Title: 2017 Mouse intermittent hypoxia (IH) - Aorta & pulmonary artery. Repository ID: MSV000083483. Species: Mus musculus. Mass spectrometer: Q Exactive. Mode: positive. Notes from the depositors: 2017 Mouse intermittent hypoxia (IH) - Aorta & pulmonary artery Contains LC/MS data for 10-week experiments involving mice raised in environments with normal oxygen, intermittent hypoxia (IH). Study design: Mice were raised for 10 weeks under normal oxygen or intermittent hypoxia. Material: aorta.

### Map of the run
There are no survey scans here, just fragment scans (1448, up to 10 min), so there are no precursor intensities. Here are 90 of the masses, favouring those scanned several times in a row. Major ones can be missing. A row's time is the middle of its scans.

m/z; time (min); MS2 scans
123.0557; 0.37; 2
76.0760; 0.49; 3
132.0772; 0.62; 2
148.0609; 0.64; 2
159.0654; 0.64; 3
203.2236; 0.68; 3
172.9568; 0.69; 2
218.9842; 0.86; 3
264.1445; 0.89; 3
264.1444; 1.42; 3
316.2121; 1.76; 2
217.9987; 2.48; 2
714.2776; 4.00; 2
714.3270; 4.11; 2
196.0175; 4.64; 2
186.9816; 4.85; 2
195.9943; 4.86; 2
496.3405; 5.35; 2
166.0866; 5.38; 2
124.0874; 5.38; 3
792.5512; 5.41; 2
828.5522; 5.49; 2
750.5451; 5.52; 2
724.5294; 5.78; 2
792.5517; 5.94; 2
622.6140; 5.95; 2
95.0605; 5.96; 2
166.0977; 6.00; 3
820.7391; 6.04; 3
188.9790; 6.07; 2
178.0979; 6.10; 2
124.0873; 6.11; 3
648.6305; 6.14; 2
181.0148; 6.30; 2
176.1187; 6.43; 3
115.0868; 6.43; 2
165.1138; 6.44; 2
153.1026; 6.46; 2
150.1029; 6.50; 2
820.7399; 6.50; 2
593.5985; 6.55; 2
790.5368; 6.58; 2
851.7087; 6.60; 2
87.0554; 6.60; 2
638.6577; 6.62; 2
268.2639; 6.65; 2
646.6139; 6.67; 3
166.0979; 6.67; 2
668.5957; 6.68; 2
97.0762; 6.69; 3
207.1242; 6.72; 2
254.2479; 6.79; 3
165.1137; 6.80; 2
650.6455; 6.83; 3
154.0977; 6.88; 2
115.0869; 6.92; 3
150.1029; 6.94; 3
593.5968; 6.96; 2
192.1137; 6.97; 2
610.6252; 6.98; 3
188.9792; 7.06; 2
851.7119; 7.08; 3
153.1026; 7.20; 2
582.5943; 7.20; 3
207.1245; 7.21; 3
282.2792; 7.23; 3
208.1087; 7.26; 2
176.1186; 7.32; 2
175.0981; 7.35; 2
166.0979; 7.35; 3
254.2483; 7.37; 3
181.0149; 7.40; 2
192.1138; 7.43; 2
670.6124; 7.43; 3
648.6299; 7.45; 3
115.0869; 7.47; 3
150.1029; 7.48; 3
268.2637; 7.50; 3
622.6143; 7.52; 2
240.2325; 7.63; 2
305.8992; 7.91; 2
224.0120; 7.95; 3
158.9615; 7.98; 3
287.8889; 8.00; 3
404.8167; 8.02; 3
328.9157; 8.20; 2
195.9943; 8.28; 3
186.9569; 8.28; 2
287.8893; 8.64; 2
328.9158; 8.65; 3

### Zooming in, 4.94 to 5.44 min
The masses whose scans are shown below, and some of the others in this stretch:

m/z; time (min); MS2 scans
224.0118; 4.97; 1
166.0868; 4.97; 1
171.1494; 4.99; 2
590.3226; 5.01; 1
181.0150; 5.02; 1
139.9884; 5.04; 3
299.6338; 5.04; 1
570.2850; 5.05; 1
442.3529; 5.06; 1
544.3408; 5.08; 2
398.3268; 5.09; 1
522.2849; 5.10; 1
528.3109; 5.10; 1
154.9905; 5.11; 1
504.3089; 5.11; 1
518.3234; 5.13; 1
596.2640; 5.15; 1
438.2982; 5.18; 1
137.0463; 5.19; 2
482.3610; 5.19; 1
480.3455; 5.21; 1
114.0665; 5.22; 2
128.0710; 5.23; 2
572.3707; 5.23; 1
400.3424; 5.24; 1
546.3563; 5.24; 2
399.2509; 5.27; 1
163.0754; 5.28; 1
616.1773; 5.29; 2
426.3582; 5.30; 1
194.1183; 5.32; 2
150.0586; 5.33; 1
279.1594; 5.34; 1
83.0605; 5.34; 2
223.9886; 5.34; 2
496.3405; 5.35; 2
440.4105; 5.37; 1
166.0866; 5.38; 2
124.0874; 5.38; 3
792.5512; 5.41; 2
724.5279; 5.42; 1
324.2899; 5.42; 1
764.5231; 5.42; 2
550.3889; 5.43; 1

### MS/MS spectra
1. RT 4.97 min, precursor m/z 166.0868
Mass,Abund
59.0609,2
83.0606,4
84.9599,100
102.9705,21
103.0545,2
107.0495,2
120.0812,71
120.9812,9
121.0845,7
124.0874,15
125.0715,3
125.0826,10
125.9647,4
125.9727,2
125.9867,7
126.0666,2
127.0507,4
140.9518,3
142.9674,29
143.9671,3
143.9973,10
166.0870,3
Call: Losses from the precursor: CH2O2 to 120.0812. [M+H]+ of C9H11NO2, probably Phenylalanine, NC(Cc1ccccc1)C(=O)O. Some main peaks are unassigned, so the spectrum may be mixed.

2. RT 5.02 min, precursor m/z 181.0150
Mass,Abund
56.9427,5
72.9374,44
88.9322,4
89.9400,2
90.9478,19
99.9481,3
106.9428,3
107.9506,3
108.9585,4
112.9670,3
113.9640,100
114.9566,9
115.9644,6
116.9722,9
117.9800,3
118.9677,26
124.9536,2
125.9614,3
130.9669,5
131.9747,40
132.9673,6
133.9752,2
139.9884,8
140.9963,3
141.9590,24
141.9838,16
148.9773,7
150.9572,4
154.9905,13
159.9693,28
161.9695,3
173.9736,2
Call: Reads as inorganic or metal-containing ion. Estimated probability 0.80.

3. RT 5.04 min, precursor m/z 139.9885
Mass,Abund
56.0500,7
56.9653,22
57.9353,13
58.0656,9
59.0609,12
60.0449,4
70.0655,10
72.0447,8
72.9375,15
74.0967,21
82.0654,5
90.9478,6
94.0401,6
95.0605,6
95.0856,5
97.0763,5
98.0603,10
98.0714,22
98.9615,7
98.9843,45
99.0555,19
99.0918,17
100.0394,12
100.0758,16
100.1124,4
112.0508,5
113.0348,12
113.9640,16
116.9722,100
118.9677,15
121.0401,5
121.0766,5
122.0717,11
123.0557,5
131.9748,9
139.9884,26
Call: Reads as inorganic or metal-containing ion. This scan alone may not settle the call. Estimated probability 0.75.

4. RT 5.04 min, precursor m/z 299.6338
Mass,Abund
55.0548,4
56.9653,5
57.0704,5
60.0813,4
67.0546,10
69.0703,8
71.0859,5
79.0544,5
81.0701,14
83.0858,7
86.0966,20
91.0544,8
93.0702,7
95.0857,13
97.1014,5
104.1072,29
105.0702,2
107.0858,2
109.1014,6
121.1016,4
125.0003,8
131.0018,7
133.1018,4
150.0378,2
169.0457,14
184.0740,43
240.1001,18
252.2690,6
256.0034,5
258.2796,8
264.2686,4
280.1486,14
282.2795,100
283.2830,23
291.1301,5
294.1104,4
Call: Low-mass fragments fit 95.0857 C7H11+, 86.0966 C5H12N+, 81.0701 C6H9+, 69.0703 C5H9+, 67.0546 C5H7+. Formula: undetermined. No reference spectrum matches.

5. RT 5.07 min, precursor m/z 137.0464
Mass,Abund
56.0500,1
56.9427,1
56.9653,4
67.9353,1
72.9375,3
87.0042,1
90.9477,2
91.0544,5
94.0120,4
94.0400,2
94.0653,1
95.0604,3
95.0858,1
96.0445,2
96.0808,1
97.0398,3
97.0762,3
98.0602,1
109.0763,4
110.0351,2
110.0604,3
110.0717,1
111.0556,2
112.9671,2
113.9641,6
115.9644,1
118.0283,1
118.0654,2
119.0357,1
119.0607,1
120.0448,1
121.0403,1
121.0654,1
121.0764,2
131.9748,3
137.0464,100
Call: Losses from the precursor: H2O to 119.0357, HCN to 110.0351, HNCO to 94.0400. Best ion formula, uncertain: C5H5N4O+. This spectrum alone may not be enough to confirm it.

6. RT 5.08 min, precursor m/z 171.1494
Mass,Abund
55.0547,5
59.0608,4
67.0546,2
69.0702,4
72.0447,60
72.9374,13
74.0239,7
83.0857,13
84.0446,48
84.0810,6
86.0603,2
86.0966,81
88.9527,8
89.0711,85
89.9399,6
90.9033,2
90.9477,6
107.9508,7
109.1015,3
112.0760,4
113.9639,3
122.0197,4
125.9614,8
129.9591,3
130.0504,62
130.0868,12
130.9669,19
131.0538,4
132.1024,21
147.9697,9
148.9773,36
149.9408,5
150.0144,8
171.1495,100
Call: Likely formula C9H18N2O ([M+H]+, ion C9H19N2O+). This scan alone may not settle the call. Estimated probability 0.81.

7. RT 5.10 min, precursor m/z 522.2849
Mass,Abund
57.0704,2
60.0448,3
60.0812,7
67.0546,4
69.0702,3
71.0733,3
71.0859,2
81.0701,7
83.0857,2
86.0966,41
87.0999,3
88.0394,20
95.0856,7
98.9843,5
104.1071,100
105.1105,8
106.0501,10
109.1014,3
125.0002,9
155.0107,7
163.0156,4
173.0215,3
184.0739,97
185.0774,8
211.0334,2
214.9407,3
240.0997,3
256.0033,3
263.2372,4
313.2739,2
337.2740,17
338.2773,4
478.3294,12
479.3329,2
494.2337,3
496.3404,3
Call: Low-mass fragments fit 106.0501 C3H8NO3+, 104.1071 C5H14NO+, 88.0394 C3H6NO2+, 86.0966 C5H12N+, 60.0812 C3H10N+. Commonly read as 104.1071 (choline), though other structures fit. Tentative formulas, best first: C24H45NO9P+, score 0.10. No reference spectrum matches.

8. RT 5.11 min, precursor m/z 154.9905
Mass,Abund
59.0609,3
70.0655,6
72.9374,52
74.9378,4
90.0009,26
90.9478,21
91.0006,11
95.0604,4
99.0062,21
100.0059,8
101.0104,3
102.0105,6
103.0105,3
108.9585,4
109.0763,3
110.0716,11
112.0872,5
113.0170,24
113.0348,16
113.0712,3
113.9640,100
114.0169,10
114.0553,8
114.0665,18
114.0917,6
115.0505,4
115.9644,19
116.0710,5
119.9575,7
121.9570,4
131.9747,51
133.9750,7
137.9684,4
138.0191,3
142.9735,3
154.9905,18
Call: Likely iron adduct ion: FeC4H7N2O+. Estimated probability 0.91.

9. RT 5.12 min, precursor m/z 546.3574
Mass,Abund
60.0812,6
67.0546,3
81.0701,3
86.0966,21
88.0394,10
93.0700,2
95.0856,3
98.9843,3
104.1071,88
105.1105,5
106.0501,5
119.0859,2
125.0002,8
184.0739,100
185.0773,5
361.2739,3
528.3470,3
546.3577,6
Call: [M+H]+ of LPC 20:3, C28H52NO7P (rule-based lipid annotation). Double-bond position and branching are not determined.

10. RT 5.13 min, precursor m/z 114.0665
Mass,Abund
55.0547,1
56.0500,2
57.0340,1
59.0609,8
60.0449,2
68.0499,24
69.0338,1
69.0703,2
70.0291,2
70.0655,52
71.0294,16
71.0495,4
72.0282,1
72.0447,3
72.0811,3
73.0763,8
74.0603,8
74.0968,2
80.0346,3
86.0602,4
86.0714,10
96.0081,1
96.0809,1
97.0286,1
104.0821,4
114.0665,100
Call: Losses from the precursor: CO to 86.0714. Best ion formula, uncertain: C4H8N3O+.

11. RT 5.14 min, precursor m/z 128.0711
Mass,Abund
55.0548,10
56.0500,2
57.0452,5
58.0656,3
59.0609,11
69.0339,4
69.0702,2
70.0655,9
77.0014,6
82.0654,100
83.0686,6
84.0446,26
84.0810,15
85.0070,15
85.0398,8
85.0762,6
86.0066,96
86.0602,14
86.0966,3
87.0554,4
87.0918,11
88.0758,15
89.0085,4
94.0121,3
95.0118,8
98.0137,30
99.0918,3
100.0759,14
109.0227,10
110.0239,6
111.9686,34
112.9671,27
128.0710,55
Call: Losses from the precursor: CO to 100.0759, C2H2O to 86.0602, CO2 to 84.0810, CH2O2 to 82.0654. Best ion formula, uncertain: C6H10NO2+.

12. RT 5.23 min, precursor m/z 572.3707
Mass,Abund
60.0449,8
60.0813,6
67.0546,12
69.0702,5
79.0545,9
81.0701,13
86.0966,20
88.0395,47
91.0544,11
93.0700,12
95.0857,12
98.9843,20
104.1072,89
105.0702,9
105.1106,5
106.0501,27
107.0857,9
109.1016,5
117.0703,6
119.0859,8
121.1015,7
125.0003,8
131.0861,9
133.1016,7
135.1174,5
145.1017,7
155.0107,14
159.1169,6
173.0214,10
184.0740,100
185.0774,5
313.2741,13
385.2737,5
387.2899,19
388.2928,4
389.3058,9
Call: Level 3: LPC 22:4 | C30H54NO7P | [M+H]+.

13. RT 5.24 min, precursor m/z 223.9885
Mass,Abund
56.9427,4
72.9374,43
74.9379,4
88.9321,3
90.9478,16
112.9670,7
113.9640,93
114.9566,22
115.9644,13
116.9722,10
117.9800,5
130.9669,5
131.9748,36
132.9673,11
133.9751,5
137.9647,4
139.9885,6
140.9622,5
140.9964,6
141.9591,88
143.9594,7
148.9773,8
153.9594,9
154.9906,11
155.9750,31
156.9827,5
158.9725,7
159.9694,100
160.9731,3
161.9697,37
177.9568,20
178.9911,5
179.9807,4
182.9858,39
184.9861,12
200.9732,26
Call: Reads as inorganic or metal-containing ion. Estimated probability 0.80.

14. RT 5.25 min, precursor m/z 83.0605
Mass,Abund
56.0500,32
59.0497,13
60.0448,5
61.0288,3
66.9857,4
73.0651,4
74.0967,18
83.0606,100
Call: Losses from the precursor: HCN to 56.0500. The ion is C4H7N2+. May be an in-source fragment.

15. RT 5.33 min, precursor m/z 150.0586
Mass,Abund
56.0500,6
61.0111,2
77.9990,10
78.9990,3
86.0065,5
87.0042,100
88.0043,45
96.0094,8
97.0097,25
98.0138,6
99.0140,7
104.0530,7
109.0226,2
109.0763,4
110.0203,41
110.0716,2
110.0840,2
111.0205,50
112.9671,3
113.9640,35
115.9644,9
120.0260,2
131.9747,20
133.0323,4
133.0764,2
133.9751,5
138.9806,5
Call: The ion is C5H12NO2S+. Some main peaks are unassigned, so the spectrum may be mixed.

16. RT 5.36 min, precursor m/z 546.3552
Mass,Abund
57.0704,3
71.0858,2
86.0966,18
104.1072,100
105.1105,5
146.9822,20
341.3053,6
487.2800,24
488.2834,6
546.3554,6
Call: Likely formula C26H54NO7P ([M+Na]+, ion C26H54NNaO7P+). Estimated probability 0.99.

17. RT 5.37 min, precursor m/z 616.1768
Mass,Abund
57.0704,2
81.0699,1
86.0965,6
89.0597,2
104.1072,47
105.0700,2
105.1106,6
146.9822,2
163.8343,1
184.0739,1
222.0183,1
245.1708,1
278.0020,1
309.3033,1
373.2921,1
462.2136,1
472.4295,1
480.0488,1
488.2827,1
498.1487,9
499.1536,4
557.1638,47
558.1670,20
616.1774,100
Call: Low-mass fragments fit 105.0700 C8H9+, 104.1072 C5H14NO+, 86.0965 C5H12N+. Commonly read as 104.1072 (choline), though other structures fit. Formula: undetermined. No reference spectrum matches.

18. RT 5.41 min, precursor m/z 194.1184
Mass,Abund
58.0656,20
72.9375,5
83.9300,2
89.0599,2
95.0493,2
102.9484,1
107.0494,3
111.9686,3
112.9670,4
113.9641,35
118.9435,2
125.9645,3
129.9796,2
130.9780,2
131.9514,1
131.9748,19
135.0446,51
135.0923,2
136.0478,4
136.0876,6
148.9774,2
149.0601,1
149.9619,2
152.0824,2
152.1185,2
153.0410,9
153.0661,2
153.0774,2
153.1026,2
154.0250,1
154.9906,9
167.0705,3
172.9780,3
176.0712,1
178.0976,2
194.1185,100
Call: Losses from the precursor: C3H9N to 135.0446. Likely formula C11H16NO2 ([M]+, ion C11H16NO2+). Estimated probability 0.74.
Candidates for C11H16NO2 [M]+, with the chance of each:
(4-carboxyphenyl)methyl-trimethylazanium, C[N+](C)(C)Cc1ccc(C(=O)O)cc1 (0.55)
not listed (0.45)

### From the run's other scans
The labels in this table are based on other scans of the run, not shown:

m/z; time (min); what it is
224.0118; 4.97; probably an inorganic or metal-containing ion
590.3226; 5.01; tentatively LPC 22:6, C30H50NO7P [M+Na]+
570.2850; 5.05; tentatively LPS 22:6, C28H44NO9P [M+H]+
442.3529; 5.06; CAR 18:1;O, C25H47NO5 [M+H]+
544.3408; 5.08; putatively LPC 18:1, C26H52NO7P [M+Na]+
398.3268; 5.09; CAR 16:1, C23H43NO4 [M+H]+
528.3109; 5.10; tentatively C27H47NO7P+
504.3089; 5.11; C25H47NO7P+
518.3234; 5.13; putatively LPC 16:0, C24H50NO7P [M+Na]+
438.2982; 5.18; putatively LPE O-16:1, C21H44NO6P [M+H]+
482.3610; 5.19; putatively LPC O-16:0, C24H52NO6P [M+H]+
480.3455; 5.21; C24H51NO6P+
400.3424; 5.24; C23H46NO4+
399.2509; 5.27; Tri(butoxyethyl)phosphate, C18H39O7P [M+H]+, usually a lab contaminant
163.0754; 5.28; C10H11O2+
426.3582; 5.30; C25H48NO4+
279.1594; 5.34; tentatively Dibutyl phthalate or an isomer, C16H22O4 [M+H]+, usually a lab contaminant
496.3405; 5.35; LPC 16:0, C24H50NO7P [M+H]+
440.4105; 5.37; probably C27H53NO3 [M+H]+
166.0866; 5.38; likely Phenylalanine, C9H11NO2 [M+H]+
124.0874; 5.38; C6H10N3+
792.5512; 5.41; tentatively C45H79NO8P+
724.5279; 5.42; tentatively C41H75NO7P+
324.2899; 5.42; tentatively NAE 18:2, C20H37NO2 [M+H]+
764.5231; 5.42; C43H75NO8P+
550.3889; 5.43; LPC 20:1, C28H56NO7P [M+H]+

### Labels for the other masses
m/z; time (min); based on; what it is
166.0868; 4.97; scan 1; likely Phenylalanine, C9H11NO2 [M+H]+ (the spectrum may be mixed)
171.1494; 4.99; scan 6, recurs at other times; probably C9H18N2O [M+H]+ (perhaps background, or a peak's tail)
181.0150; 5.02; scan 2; probably an inorganic or metal-containing ion
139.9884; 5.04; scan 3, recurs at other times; probably an inorganic or metal-containing ion (perhaps background, or a peak's tail)
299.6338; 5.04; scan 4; unlabelled
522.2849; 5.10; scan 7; unlabelled
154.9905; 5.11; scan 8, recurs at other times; probably an iron adduct ion (perhaps background, or a peak's tail)
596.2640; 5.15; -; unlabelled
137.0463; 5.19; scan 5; tentatively C5H5N4O+
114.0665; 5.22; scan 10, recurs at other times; tentatively C4H8N3O+ (perhaps background, or a peak's tail)
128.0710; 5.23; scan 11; tentatively C6H10NO2+
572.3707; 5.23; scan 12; LPC 22:4, C30H54NO7P [M+H]+
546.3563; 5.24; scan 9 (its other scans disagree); LPC 20:3, C28H52NO7P [M+H]+
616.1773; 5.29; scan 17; unlabelled
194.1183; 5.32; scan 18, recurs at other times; probably C11H16NO2 [M]+ (perhaps background, or a peak's tail)
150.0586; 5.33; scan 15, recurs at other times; probably C5H12NO2S+ (the spectrum may be mixed) (perhaps background, or a peak's tail)
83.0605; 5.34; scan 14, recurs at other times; probably C4H7N2+ (perhaps background, or a peak's tail)
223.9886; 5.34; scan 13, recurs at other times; probably an inorganic or metal-containing ion (perhaps background, or a peak's tail)